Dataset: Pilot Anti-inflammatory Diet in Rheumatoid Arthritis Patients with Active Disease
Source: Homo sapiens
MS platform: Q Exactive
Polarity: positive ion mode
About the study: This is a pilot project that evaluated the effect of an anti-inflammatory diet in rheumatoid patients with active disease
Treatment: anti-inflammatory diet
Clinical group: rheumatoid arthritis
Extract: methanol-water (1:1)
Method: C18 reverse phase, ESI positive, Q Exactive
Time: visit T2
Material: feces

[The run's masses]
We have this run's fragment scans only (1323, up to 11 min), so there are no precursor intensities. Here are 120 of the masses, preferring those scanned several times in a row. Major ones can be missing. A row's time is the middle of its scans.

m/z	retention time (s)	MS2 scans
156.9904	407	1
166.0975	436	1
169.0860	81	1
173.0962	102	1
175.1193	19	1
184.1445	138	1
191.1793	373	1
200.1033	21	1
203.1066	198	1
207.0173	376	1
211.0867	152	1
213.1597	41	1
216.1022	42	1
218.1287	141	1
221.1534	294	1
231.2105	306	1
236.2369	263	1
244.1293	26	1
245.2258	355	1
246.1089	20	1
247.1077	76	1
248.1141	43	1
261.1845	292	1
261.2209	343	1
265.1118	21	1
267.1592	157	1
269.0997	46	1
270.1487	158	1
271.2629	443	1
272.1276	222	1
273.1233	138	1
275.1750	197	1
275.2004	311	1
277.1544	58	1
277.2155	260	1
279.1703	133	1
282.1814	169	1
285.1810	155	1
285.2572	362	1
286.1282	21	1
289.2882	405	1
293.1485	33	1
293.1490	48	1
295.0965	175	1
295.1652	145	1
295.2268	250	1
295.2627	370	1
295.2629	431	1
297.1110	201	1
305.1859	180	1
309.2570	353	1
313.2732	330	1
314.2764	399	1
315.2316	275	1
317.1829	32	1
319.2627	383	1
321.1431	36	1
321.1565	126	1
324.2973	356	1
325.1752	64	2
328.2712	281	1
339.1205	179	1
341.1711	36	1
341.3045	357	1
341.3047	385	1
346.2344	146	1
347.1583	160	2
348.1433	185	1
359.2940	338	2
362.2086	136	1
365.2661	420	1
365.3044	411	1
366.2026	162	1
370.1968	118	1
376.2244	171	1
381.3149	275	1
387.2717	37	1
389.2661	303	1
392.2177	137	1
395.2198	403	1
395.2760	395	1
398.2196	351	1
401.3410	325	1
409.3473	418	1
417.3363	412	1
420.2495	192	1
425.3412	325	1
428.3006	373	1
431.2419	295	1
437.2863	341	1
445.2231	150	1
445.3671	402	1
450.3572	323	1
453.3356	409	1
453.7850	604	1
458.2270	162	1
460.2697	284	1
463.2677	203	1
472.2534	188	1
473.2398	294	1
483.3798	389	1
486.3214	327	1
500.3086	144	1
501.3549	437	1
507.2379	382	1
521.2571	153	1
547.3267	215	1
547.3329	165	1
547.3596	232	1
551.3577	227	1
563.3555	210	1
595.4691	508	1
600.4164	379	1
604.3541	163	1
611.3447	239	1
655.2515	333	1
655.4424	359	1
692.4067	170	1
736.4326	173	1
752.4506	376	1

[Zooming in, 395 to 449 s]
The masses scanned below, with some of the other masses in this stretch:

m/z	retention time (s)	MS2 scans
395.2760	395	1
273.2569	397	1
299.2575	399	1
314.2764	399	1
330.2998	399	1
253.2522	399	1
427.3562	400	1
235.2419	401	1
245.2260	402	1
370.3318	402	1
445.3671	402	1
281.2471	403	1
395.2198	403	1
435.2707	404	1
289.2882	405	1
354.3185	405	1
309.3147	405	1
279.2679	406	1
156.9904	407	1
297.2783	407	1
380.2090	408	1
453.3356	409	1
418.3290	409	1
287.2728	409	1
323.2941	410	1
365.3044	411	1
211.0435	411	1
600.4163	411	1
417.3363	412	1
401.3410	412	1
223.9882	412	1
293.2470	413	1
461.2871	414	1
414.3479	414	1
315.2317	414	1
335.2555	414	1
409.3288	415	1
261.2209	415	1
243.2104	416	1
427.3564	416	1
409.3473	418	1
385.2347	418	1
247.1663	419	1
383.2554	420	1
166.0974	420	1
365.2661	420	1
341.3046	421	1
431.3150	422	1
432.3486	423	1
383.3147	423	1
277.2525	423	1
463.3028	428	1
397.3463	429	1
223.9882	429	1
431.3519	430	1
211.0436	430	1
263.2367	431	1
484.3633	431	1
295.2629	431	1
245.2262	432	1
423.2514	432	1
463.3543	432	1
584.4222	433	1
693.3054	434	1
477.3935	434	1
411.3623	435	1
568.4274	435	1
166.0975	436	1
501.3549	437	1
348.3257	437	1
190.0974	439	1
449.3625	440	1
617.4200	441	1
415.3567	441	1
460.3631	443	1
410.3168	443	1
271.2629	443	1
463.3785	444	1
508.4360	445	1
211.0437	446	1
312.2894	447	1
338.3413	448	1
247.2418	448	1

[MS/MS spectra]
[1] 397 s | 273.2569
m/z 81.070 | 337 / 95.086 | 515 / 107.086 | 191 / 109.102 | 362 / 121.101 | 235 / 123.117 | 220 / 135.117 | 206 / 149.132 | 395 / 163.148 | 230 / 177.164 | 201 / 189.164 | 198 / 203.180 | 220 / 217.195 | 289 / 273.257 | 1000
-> Ion formula C20H33+; adduct and structure open.

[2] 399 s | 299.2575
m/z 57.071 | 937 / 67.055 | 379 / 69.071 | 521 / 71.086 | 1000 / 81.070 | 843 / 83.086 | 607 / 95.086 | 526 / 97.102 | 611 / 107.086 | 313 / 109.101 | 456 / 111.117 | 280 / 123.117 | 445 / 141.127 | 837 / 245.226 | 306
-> Ion formula C18H35O3+; adduct and structure open. Likely class: Fatty Acyls.

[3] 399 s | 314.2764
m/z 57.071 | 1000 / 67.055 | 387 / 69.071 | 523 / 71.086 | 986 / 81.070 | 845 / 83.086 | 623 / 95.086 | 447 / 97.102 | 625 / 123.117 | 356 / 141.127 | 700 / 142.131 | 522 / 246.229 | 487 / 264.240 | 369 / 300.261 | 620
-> Fragments with one fitting formula: 97.102 C7H13+, 83.086 C6H11+, 81.070 C6H9+, 71.086 C5H11+, 57.071 C4H9+.

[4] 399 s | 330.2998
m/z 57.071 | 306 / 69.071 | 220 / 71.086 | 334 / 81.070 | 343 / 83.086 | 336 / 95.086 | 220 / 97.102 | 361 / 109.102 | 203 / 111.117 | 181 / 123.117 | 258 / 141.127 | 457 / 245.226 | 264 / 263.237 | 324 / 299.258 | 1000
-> Ion formula C19H40NO3+; adduct and structure open.

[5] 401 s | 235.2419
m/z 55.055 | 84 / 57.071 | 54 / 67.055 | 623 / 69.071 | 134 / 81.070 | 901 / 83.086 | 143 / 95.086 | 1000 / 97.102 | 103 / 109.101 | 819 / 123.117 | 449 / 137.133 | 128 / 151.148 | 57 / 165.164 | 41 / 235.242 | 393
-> Ion formula C17H31+; adduct and structure open.
Chance of each structure:
  7% heptadeca-8,10-dien-7-ol, CCCCCCC=CC=CC(O)CCCCCC as [M+H-H2O]+
  7% heptadeca-9,11-dien-8-ol, CCCCCC=CC=CC(O)CCCCCCC as [M+H-H2O]+
  7% heptadeca-7,9-dien-6-ol, CCCCCCCC=CC=CC(O)CCCCC as [M+H-H2O]+
  7% 3Z,6Z,9Z-Heptadecatriene, CCC=CCC=CCC=CCCCCCCC as [M+H]+
  72% none of these

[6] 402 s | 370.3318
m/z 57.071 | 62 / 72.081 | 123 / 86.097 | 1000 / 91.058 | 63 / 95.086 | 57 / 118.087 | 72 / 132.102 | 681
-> C22H44NO3+; most likely C22H43NO3 as [M+H]+. No structure assigned. Likely class: Carboxylic acids and derivatives.

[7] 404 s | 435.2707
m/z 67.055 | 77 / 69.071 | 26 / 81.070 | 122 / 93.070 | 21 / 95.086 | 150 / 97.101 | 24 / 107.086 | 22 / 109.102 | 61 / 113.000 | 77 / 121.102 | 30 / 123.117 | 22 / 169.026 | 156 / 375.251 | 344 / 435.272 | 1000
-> C23H40NaO6+; most likely C23H40O6 as [M+Na]+. No structure assigned.
Chance of each structure for C23H40O6 [M+Na]+:
  24% 2,4-diacetyloxyheptadec-16-enyl acetate, C=CCCCCCCCCCCCC(CC(COC(C)=O)OC(C)=O)OC(C)=O
  76% none of these

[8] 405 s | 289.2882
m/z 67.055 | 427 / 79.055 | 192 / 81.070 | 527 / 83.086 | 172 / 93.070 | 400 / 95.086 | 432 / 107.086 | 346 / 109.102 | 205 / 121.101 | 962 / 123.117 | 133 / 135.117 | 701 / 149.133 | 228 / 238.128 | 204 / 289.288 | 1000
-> Ion formula C21H37+; adduct and structure open.
Chance of each structure for C21H38O [M+H-H2O]+:
  7% 2-ethyl-3-[(2Z,5Z)-heptadeca-2,5-dienyl]oxirane, CCCCCCCCCCCC=CCC=CCC1OC1CC
  6% CCC=CCC=CCC=CC(O)CCCCCCCCCC (in silico)
  4% 14-methylicos-3-en-1-yn-5-ol, C#CC=CC(O)CCCCCCCCC(C)CCCCCC
  3% 19-methylicos-3-en-1-yn-5-ol, C#CC=CC(O)CCCCCCCCCCCCCC(C)C
  80% none of these

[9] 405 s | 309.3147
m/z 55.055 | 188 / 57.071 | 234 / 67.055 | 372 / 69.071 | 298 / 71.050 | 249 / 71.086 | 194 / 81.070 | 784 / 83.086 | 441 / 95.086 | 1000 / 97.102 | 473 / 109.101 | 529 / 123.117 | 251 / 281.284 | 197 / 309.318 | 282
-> Ion formula C21H41O+; adduct and structure open.

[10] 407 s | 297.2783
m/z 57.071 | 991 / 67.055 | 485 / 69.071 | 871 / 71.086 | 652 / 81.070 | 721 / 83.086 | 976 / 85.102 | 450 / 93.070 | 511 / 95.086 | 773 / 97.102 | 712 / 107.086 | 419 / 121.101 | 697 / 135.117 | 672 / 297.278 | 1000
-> Tentatively the lipid FA 18:1 methyl ester (C19H36O2, [M+H]+).

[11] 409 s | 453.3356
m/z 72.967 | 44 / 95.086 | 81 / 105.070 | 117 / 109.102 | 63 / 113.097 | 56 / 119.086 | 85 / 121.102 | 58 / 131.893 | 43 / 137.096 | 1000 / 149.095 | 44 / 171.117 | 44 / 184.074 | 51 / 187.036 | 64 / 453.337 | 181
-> Ion formula C30H45O3+; adduct and structure open.

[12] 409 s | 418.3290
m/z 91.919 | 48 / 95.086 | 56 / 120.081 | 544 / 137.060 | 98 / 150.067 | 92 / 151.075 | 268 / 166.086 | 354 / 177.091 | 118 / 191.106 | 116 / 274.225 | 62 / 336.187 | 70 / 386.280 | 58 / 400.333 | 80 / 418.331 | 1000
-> Fragments with one fitting formula: 120.081 C8H10N+, 95.086 C7H11+.

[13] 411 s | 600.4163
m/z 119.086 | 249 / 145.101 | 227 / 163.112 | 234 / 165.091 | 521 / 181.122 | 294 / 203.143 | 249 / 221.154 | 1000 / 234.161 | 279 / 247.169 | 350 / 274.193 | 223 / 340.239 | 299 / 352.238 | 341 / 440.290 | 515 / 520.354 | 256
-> Fragments with one fitting formula: 145.101 C11H13+, 119.086 C9H11+.

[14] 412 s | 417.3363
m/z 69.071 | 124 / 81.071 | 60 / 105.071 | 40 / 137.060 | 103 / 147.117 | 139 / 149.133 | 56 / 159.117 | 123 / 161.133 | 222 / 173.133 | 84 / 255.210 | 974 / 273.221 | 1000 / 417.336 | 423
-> Putatively Tigogenin (C27H44O3, [M+H]+): CC1CCC2(OC1)OC1CC3C4CCC5CC(O)CCC5(C)C4CCC3(C)C1C2C. Class: Prenol lipids.

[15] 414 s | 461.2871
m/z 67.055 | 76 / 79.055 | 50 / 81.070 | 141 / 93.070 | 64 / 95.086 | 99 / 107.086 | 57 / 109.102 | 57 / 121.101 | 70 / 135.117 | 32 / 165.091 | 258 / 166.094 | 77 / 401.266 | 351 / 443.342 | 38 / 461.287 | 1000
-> C25H42NaO6+; most likely C25H42O6 as [M+Na]+. No structure assigned.

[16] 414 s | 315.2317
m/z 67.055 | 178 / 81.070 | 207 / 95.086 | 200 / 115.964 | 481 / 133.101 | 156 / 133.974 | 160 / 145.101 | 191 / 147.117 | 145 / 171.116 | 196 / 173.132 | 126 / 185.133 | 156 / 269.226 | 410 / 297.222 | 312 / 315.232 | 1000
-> Neutral losses: H2O to 297.222, CH2O2 to 269.226. Ion formula C21H31O2+; adduct and structure open.

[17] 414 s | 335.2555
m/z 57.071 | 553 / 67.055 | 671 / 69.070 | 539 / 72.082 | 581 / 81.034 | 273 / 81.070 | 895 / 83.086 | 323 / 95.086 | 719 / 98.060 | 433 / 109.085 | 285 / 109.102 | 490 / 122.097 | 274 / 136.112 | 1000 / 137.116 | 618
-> Fragments with one fitting formula: 95.086 C7H11+, 81.070 C6H9+, 72.082 C4H10N+, 67.055 C5H7+, 57.071 C4H9+.

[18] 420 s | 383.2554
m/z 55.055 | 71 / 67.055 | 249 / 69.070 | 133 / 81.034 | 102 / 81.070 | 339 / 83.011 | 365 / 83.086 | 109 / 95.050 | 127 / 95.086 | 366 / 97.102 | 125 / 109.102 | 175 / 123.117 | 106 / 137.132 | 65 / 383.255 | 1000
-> Fragments with one fitting formula: 109.102 C8H13+, 95.086 C7H11+, 81.070 C6H9+, 69.070 C5H9+, 67.055 C5H7+. Tentative formulas, best first: C23H36NaO3+, score 0.12.

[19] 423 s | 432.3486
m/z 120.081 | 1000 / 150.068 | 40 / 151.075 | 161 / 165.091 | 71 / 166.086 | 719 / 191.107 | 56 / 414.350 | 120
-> C27H45NO3, [M+H]+: C(CCC)CCCCCCCCCCCCCC(=O)NC(Cc1ccccc1)C(=O)O or an isomer (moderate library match). Branching and double-bond position are not determined by this spectrum.

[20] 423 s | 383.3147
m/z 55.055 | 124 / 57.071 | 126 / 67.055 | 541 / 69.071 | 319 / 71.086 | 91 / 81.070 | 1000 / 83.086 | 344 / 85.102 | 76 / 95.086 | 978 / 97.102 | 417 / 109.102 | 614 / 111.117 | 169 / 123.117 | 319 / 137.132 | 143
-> Ion formula C23H43O4+; adduct and structure open.

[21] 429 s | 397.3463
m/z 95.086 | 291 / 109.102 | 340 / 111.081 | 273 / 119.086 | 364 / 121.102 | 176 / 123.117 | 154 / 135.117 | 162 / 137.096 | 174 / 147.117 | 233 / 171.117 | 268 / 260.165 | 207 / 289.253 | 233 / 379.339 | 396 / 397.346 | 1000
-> Ion formula C28H45O+; adduct and structure open. Likely class: Steroids and steroid derivatives.

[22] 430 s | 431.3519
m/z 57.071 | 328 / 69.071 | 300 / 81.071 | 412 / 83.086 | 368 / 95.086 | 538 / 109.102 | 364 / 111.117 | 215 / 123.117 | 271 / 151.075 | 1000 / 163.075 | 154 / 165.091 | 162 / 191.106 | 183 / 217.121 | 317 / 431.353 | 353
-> Ion formula C28H47O3+; adduct and structure open. Likely class: Prenol lipids.

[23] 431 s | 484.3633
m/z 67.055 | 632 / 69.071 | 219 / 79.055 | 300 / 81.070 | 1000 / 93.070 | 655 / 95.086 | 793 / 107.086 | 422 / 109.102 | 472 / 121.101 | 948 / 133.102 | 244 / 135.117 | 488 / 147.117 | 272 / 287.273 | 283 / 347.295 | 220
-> C27H50NO6+; most likely C27H46O6 as [M+NH4]+. No structure assigned.
Chance of each structure for C27H46O6 [M+NH4]+:
  6% CCCCCC=CCC=CCCCCCCCC(CC(COC(C)=O)OC(C)=O)OC(C)=O (in silico)
  3% CC(=O)OCCC(CCCC1(C)C(C)CCC2(C)C(COC(C)=O)CCCC12)COC(C)=O (in silico)
  91% none of these

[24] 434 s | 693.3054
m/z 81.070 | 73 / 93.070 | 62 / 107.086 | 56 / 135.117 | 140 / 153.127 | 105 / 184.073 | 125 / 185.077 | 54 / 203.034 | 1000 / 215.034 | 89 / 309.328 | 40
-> Tentative composition C42H45O9+.
Chance of each structure for C42H44O9 [M+H]+:
  27% CC(C)=CCCC(C)=CCOc1c2c(cc3occc13)OC1(C=C2)OC(CCC(C)=CCOc2c3ccoc3cc3oc(=O)ccc23)C(C)(C)O1
  6% C=C(C)C(CCC(C)=CCOc1c2ccoc2cc2oc(=O)ccc12)OC(C)(C)CCCC(C)=CCOc1c2ccoc2cc2oc(=O)ccc12 (in silico)
  3% CC(C)=CC(CC(C)=CCOc1c2ccoc2cc2oc(=O)ccc12)OC(C)(C)CCCC(C)=CCOc1c2ccoc2cc2oc(=O)ccc12 (in silico)
  64% none of these

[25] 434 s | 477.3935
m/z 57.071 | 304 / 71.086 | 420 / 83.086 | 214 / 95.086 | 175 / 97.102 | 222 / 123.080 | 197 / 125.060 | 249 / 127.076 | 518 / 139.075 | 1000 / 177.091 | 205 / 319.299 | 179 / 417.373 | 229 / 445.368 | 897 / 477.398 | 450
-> Ion formula C30H53O4+; adduct and structure open.

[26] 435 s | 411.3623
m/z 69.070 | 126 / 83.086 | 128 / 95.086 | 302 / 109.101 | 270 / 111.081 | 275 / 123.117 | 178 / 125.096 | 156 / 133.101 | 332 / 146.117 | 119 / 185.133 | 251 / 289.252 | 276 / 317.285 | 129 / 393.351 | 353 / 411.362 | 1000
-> Fragments with one fitting formula: 133.101 C10H13+, 123.117 C9H15+, 111.081 C7H11O+, 109.101 C8H13+, 95.086 C7H11+.

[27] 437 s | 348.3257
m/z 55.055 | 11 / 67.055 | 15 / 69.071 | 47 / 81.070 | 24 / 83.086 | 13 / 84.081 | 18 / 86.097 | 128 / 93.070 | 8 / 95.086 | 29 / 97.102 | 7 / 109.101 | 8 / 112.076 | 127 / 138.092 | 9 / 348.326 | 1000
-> Ion formula C23H42NO+; adduct and structure open. Likely class: Piperidines.

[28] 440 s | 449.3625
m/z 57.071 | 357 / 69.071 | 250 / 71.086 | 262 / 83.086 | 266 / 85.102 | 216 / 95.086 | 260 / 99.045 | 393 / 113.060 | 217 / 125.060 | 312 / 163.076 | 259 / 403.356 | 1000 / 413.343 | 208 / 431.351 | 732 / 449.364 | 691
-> Ion formula C28H49O4+; adduct and structure open.

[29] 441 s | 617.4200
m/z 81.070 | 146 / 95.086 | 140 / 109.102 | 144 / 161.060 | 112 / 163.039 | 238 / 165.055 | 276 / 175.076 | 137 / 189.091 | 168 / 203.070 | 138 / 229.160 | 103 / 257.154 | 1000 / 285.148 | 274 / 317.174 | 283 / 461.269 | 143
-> Fragments with one fitting formula: 109.102 C8H13+, 95.086 C7H11+, 81.070 C6H9+. Tentative formulas, best first: C40H57O5+, score 0.75. The first would be C40H56O5 as [M+H]+.

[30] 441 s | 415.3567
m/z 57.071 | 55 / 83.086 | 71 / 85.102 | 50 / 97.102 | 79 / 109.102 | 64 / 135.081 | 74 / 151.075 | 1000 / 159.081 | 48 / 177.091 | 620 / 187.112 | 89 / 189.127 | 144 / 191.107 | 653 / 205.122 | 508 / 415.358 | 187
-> Ion formula C28H47O2+; adduct and structure open.

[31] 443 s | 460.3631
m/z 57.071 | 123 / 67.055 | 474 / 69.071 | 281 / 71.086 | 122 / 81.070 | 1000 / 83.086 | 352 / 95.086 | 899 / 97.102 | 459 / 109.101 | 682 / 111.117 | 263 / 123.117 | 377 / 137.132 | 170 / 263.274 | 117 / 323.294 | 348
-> C25H50NO6+; most likely C25H46O6 as [M+NH4]+. No structure assigned.

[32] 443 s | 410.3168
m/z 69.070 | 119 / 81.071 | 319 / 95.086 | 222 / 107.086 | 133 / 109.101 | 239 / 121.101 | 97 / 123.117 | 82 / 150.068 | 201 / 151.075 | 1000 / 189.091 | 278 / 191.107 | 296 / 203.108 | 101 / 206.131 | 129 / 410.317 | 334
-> The ion is best explained as C28H42O2+.

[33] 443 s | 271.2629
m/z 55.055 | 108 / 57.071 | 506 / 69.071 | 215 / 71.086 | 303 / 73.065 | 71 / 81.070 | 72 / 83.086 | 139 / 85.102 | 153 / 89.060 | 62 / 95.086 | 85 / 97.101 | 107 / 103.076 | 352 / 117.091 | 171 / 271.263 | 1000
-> C17H35O2+; most likely C17H34O2 as [M+H]+. No structure assigned. Likely class: Fatty Acyls.
Chance of each structure for C17H34O2 [M+H]+:
  38% Methyl hexadecanoate, CCCCCCCCCCCCCCCC(=O)OC
  62% none of these

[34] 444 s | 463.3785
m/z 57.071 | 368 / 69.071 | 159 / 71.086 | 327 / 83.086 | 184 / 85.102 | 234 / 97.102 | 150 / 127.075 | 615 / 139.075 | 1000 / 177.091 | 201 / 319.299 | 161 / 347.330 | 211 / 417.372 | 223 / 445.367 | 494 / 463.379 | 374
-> Ion formula C29H51O4+; adduct and structure open.

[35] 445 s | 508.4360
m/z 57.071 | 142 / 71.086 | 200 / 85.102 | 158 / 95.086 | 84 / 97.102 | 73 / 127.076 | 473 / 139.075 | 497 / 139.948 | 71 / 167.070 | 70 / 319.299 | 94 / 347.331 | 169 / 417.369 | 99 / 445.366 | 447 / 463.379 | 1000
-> Neutral losses: C2H7N to 463.379. Tentative composition C31H58NO4+.

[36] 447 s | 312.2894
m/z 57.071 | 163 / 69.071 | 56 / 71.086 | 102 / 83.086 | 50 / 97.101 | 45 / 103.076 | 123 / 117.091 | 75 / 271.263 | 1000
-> Tentative composition C19H38NO2+.

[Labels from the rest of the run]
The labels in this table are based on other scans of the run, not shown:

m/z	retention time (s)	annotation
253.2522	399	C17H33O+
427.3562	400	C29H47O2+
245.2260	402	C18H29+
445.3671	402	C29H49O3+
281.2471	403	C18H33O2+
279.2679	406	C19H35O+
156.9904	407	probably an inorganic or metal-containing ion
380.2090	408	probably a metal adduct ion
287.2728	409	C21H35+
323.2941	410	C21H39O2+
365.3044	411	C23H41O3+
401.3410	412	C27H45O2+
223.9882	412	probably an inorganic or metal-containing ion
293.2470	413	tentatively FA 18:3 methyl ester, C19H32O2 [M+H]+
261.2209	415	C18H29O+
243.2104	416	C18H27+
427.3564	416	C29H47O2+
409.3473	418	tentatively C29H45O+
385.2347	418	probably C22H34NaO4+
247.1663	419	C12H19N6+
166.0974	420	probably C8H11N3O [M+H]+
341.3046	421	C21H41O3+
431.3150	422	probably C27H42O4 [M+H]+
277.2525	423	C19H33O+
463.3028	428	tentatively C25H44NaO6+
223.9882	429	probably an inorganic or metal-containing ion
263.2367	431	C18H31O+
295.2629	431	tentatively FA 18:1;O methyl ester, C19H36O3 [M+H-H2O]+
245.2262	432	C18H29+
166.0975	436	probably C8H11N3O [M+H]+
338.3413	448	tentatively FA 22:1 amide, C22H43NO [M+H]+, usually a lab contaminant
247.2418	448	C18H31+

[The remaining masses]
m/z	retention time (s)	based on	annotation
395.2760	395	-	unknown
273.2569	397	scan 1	C20H33+
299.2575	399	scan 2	C18H35O3+
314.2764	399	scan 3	unknown
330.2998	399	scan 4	C19H40NO3+
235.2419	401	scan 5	C17H31+
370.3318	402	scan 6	probably C22H43NO3 [M+H]+
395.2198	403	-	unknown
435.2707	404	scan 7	probably C23H40O6 [M+Na]+
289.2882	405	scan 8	C21H37+
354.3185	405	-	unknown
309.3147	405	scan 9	C21H41O+
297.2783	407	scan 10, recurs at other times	tentatively FA 18:1 methyl ester, C19H36O2 [M+H]+ (perhaps background, or a peak's tail)
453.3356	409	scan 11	C30H45O3+
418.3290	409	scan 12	unknown
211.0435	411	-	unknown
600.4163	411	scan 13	unknown
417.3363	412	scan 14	putatively Tigogenin, C27H44O3 [M+H]+
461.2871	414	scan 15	probably C25H42O6 [M+Na]+
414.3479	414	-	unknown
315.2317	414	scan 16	C21H31O2+
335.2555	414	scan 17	unknown
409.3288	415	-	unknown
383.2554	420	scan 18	unknown
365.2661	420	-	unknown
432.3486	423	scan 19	tentatively CCCCCCCCCCCCCCCCCC(=O)NC(Cc1ccccc1)C(=O)O or an isomer, C27H45NO3 [M+H]+
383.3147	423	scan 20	C23H43O4+
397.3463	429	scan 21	C28H45O+
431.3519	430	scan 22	C28H47O3+
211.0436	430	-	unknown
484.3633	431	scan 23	probably C27H46O6 [M+NH4]+
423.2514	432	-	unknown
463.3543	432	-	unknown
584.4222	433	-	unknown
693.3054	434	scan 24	tentatively C42H45O9+
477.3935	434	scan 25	C30H53O4+
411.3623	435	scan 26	unknown
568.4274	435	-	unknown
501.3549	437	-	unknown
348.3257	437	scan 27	C23H42NO+
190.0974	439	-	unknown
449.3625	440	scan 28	C28H49O4+
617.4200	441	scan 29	unknown
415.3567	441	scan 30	C28H47O2+
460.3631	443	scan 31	probably C25H46O6 [M+NH4]+
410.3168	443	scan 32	C28H42O2+
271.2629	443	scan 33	probably C17H34O2 [M+H]+
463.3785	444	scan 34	C29H51O4+
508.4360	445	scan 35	tentatively C31H58NO4+
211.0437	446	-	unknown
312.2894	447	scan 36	tentatively C19H38NO2+